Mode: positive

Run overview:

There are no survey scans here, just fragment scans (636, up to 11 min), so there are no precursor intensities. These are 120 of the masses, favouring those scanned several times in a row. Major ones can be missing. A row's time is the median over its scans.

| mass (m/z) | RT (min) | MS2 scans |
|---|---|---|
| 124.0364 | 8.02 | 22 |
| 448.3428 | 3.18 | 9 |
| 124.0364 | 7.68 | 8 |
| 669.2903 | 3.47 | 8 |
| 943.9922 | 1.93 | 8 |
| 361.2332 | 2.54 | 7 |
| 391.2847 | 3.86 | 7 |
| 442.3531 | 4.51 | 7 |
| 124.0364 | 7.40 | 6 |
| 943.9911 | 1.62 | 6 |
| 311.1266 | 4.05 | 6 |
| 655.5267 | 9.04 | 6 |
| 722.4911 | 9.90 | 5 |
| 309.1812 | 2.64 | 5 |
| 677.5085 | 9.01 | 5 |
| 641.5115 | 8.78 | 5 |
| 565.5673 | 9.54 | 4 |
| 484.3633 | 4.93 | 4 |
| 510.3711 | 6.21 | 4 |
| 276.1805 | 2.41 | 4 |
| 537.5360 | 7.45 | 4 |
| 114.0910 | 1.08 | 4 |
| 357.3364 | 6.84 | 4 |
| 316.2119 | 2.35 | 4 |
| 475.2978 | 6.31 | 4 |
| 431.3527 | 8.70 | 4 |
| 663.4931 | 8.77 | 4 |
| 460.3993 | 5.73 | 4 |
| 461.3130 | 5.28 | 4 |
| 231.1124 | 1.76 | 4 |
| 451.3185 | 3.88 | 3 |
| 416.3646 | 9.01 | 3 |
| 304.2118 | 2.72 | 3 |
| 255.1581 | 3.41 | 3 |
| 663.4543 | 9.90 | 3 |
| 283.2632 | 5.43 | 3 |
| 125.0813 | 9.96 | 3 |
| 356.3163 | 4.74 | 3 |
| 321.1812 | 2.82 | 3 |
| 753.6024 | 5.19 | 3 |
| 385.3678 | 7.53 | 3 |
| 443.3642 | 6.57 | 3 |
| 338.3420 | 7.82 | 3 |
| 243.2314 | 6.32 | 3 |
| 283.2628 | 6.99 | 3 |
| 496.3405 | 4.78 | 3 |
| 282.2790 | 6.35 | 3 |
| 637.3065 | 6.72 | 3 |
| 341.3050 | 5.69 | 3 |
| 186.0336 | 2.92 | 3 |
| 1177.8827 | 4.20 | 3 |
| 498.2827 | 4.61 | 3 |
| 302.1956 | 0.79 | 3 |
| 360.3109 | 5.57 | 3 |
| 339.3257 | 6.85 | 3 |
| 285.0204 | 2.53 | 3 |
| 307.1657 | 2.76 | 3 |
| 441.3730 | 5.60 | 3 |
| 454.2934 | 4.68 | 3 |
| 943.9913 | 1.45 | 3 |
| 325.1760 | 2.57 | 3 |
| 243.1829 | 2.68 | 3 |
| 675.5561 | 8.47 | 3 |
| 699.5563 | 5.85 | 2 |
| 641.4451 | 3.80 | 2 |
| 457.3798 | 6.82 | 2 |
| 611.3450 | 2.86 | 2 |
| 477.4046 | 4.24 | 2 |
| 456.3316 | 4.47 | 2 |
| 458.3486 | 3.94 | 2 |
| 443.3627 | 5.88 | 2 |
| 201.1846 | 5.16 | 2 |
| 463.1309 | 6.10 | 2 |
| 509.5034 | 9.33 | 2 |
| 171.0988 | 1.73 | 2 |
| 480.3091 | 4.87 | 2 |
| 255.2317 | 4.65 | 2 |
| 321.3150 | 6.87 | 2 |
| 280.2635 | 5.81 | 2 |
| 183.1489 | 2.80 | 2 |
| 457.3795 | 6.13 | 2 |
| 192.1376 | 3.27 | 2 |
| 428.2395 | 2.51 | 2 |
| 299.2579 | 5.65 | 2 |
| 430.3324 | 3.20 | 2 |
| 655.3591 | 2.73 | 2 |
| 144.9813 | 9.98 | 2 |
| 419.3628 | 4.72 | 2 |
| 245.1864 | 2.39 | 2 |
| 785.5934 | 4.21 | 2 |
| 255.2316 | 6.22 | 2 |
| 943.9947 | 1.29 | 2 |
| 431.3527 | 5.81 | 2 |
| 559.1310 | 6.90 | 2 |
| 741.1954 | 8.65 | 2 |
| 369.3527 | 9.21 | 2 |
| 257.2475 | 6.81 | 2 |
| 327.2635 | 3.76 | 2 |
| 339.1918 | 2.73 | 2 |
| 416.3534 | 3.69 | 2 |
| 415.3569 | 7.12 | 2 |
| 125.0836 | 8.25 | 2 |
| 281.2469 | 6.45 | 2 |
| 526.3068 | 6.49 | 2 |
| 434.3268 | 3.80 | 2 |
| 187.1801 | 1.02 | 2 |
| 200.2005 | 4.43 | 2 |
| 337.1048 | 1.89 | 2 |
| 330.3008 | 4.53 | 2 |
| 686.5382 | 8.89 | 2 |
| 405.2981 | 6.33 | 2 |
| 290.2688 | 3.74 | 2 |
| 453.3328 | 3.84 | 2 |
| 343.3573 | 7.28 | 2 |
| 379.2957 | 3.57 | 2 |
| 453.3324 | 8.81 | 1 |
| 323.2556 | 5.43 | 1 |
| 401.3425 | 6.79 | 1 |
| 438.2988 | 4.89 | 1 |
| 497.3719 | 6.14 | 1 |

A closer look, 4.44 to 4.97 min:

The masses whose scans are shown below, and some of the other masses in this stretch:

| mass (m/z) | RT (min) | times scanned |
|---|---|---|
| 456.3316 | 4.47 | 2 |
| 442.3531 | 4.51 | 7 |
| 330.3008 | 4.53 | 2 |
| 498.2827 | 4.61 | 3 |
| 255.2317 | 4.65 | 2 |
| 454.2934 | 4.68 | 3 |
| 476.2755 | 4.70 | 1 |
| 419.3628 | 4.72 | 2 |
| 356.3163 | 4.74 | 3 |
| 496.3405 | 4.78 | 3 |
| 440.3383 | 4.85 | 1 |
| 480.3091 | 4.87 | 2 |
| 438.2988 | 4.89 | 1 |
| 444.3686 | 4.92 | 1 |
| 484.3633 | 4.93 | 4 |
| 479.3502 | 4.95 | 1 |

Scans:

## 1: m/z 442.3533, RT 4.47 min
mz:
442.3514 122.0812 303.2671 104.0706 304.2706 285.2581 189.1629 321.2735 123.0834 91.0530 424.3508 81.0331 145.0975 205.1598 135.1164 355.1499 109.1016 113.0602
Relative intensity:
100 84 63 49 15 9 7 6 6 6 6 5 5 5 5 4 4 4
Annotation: Fragments with one fitting formula: 135.1164 C10H15+, 122.0812 C4H12NO3+, 104.0706 C4H10NO2+. No formula scored well. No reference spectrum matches.

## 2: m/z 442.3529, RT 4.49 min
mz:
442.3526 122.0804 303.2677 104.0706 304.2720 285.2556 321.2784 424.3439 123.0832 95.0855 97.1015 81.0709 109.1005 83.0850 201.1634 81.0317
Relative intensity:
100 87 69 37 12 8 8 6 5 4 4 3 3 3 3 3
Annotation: Fragments with one fitting formula: 122.0804 C4H12NO3+, 104.0706 C4H10NO2+. No formula scored well. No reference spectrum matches.

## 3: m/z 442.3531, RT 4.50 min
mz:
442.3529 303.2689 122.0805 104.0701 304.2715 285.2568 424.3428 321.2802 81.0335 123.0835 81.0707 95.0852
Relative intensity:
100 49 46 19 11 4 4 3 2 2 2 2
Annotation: Fragments with one fitting formula: 122.0805 C4H12NO3+, 104.0701 C4H10NO2+. No formula scored well. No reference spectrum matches.

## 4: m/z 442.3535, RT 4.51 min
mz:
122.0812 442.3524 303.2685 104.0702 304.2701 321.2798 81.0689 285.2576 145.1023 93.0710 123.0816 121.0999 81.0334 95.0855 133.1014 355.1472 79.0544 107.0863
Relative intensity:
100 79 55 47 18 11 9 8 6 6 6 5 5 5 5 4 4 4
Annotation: Fragments with one fitting formula: 122.0812 C4H12NO3+, 104.0702 C4H10NO2+. No formula scored well. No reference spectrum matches.

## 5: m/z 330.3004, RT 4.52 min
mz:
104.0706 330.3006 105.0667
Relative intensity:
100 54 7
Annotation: Ion C19H40NO3+, likely [M+H]+ of C19H39NO3; structure open. Likely class: Carboxylic acids and derivatives.
Peaks:
  104.0706: C4H10NO2+
  330.3006: C19H40NO3+ (precursor)

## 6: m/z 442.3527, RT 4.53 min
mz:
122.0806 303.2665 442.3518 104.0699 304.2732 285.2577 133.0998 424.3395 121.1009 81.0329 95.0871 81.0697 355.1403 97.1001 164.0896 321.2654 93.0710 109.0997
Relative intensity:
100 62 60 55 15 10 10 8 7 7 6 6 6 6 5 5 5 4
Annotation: Fragments with one fitting formula: 122.0806 C4H12NO3+, 121.1009 C9H13+, 104.0699 C4H10NO2+, 97.1001 C7H13+, 81.0697 C6H9+. No formula scored well. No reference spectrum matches.

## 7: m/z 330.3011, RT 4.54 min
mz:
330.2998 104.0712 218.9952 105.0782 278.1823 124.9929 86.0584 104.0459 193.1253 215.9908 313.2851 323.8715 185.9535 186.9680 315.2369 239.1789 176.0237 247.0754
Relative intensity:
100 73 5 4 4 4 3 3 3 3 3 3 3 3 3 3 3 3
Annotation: Tentative composition C19H40NO3+.
Peaks:
  104.0712: C4H10NO2+
  330.2998: C19H40NO3+ (precursor)

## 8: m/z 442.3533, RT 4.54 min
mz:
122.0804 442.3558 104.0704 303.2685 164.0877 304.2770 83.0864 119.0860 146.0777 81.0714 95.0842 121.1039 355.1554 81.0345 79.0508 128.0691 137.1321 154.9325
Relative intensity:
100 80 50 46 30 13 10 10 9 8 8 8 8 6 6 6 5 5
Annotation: Ranked ion formulas (unconfirmed): C25H48NO5+, score 0.87. The first would be C25H47NO5 as [M+H]+. Assuming C25H48NO5+: peaks explained: 137.1321 C10H17+, 122.0804 C4H12NO3+, 119.0860 C9H11+, 104.0704 C4H10NO2+, 83.0864 C6H11+, 81.0345 C5H5O+. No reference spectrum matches.

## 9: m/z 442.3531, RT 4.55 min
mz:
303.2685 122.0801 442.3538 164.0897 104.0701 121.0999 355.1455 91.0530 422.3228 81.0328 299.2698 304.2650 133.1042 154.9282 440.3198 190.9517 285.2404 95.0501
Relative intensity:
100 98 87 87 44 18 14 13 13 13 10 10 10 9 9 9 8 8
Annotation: Fragments with one fitting formula: 122.0801 C4H12NO3+, 104.0701 C4H10NO2+, 95.0501 C6H7O+. No formula scored well. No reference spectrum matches.

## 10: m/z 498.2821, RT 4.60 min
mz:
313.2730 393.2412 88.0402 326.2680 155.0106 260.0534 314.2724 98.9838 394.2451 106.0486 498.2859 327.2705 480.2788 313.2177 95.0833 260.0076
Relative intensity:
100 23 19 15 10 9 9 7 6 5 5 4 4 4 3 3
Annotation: Probably LPS 16:0, C22H44NO9P, as [M+H]+.
Peaks:
  88.0402: C3H6NO2+
  98.9838: H4O4P+
  155.0106: C3H8O5P+
  313.2730: C19H37O3+
  326.2680: C19H36NO3+
  393.2412: C19H38O6P+
  498.2859: C22H45NO9P+ (precursor)

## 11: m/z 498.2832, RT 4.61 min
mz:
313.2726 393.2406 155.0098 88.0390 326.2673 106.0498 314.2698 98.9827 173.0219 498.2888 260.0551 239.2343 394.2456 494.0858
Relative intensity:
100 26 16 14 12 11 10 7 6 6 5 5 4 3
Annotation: Tentatively the lipid LPS 16:0 (C22H44NO9P, [M+H]+).
Peaks:
  88.0390: C3H6NO2+
  106.0498: C3H8NO3+
  155.0098: C3H8O5P+
  173.0219: C3H10O6P+
  313.2726: C19H37O3+
  314.2698: C18H36NO3+
  326.2673: C19H36NO3+
  393.2406: C19H38O6P+

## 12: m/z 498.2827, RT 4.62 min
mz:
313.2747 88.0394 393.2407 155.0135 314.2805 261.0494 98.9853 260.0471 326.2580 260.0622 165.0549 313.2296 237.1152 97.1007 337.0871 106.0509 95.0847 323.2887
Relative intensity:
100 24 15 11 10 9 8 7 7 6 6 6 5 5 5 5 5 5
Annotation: Probably LPS 16:0, C22H44NO9P, as [M+H]+.
Peaks:
  88.0394: C3H6NO2+
  95.0847: C7H11+
  97.1007: C7H13+
  165.0549: C9H9O3+
  313.2747: C19H37O3+
  393.2407: C19H38O6P+

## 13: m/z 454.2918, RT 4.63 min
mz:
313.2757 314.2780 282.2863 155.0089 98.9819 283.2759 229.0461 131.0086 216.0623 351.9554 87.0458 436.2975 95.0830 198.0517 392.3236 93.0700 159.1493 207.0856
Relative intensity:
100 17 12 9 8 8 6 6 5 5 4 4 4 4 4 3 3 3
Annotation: [M+H]+ of LPE 16:0, C21H44NO7P (rule-based lipid annotation). Branching and the place of the chain on the backbone are not determined.
Peaks:
  216.0623: C5H15NO6P+
  229.0461: C6H14O7P+

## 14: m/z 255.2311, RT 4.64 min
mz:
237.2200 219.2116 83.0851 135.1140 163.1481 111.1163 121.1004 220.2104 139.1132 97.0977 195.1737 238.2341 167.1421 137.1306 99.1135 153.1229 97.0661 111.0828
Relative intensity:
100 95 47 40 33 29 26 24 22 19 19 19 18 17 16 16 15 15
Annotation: Composition C16H31O2+; not identified further.

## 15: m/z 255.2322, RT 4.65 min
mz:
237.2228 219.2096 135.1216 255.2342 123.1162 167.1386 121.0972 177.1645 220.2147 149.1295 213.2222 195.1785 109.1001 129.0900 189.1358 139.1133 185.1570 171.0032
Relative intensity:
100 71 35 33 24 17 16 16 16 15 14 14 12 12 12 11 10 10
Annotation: Composition C16H31O2+; not identified further.

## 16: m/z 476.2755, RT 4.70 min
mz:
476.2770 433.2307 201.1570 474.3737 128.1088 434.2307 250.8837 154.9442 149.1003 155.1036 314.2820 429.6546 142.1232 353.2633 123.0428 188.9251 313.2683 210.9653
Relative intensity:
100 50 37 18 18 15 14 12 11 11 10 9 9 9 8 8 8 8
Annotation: Elutes with scan 13, and together they fit one molecule, C21H44NO7P, as [M+H]+ there and [M+Na]+ here. Tentatively the lipid LPE 16:0 (C21H44NO7P, [M+Na]+).

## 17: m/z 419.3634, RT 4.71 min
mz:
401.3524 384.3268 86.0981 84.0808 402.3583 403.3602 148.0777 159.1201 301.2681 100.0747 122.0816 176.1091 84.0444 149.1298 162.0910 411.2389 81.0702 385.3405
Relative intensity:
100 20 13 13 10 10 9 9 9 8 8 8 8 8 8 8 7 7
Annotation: Tentative composition C26H47N2O2+.
Peaks:
  81.0702: C6H9+
  84.0444: C4H6NO+
  84.0808: C5H10N+
  100.0747: C5H10NO+
  162.0910: C10H12NO+
  384.3268: C26H42NO+
  401.3524: C26H45N2O+

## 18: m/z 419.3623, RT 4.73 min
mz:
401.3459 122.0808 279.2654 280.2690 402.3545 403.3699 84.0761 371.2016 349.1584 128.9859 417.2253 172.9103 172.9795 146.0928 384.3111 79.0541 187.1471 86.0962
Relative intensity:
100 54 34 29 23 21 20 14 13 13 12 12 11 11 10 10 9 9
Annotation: Tentative composition C26H47N2O2+. Much of the strong signal is not assigned to this ion.

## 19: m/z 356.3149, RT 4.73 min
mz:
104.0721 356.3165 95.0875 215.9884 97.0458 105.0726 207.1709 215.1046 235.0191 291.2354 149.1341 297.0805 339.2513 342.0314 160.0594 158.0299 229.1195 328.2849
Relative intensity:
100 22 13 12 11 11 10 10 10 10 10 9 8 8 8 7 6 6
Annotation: Tentative composition C21H42NO3+.

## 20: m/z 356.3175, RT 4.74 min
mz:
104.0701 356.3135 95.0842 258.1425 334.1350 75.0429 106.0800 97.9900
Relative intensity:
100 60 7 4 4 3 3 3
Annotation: Ion C21H42NO3+, likely [M+H]+ of C21H41NO3; structure open.
Peaks:
  104.0701: C4H10NO2+
  356.3135: C21H42NO3+ (precursor)
Possible structures for C21H41NO3 [M+H]+ (probability):
  CCCCCCCCCCCCCCCCC(=O)NC(CC)C(=O)O (in silico) 0.08
  not listed 0.92

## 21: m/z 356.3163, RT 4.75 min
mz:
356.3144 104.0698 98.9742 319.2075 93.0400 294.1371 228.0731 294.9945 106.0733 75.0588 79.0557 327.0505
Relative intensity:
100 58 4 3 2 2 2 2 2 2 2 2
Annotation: Composition C21H42NO3+; not identified further. Likely class: Carboxylic acids and derivatives.
Peaks:
  104.0698: C4H10NO2+
  356.3144: C21H42NO3+ (precursor)

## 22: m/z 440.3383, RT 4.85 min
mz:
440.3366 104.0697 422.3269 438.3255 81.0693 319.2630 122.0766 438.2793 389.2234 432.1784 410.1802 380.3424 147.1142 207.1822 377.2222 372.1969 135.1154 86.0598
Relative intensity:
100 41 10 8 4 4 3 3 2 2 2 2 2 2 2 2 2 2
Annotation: Tentative composition C25H46NO5+.
Peaks:
  81.0693: C6H9+
  86.0598: C4H8NO+
  104.0697: C4H10NO2+
  319.2630: C21H35O2+
  422.3269: C25H44NO4+
  440.3366: C25H46NO5+ (precursor)

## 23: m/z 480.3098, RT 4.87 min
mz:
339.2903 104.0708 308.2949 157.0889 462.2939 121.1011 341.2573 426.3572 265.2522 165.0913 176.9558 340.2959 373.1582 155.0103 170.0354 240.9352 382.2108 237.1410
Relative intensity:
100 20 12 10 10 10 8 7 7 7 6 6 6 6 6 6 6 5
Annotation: LPE 18:1, C23H46NO7P, [M+H]+; lysophosphatidylethanolamine by its class-specific fragments.
Peaks:
  104.0708: C4H10NO2+
  121.1011: C9H13+
  155.0103: C3H8O5P+
  157.0889: C11H11N+•
  165.0913: C10H13O2+
  265.2522: C18H33O+
  308.2949: C20H38NO+
  339.2903: C21H39O3+

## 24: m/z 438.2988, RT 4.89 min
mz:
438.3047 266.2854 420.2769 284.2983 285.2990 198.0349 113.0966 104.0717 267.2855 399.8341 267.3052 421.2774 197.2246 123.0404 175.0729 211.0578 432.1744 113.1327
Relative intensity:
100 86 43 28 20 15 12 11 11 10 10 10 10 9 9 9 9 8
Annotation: Fragments with one fitting formula: 113.1327 C8H17+, 113.0966 C7H13O+. No formula scored well. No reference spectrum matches.

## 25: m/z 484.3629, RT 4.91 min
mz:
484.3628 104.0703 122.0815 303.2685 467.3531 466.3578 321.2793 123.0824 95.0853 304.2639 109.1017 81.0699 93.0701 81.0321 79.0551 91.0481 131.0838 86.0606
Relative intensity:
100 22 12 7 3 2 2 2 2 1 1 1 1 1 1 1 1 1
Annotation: Tentative composition C27H50NO6+.
Peaks:
  79.0551: C6H7+
  81.0699: C6H9+
  86.0606: C4H8NO+
  93.0701: C7H9+
  95.0853: C7H11+
  104.0703: C4H10NO2+
  109.1017: C8H13+
  122.0815: C4H12NO3+
  303.2685: C21H35O+
  304.2639: C20H34NO+
  321.2793: C21H37O2+
  484.3628: C27H50NO6+ (precursor)

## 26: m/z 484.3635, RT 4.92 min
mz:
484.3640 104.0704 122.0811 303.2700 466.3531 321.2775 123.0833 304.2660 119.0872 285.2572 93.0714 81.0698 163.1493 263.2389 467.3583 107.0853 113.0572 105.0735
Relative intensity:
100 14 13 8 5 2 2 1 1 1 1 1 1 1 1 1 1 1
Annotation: Tentative composition C27H50NO6+.
Peaks:
  81.0698: C6H9+
  104.0704: C4H10NO2+
  107.0853: C8H11+
  122.0811: C4H12NO3+
  303.2700: C21H35O+
  321.2775: C21H37O2+
  466.3531: C27H48NO5+
  484.3640: C27H50NO6+ (precursor)

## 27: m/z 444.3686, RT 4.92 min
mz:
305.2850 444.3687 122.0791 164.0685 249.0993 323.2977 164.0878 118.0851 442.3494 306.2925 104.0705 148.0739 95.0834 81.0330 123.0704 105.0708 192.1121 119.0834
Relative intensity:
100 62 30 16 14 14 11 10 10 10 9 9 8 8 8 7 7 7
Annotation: Fragments with one fitting formula: 118.0851 C5H12NO2+, 105.0708 C8H9+, 104.0705 C4H10NO2+. No formula scored well. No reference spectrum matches.

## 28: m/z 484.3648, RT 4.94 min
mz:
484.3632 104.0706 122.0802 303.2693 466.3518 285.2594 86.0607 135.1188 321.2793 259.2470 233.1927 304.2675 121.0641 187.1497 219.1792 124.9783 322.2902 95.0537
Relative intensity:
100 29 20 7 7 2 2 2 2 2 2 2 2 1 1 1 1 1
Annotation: Tentative composition C27H50NO6+.
Peaks:
  86.0607: C4H8NO+
  104.0706: C4H10NO2+
  121.0641: C8H9O+
  122.0802: C4H12NO3+
  303.2693: C21H35O+
  321.2793: C21H37O2+
  466.3518: C27H48NO5+
  484.3632: C27H50NO6+ (precursor)

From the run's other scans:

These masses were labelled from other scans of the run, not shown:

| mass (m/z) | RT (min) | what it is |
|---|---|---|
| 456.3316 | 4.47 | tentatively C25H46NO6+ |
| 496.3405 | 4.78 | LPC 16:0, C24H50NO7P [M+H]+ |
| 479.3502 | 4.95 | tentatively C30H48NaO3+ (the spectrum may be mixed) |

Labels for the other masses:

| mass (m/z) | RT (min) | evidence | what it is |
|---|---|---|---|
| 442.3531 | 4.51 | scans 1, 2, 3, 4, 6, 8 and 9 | unknown |
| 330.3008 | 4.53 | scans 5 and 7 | probably C19H39NO3 [M+H]+ |
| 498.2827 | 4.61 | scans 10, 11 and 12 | likely LPS 16:0, C22H44NO9P [M+H]+ |
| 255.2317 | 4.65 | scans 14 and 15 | probably C16H31O2+ |
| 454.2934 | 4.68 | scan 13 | LPE 16:0, C21H44NO7P [M+H]+ |
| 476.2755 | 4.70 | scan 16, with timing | probably [M+Na]+ of the molecule that gives 454.2934 (LPE 16:0) |
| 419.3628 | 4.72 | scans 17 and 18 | tentatively C26H47N2O2+ |
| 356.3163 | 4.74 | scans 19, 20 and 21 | probably C21H41NO3 [M+H]+ |
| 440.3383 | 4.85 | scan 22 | tentatively C25H46NO5+ |
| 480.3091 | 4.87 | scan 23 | LPE 18:1, C23H46NO7P [M+H]+ |
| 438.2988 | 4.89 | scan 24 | unknown |
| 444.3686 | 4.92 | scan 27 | unknown |
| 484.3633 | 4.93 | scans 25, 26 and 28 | tentatively C27H50NO6+ |

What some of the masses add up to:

- At 4.68 min, 2 masses probably come from one molecule, LPE 16:0 (C21H44NO7P): 454.2934 [M+H]+ and 476.2755 [M+Na]+.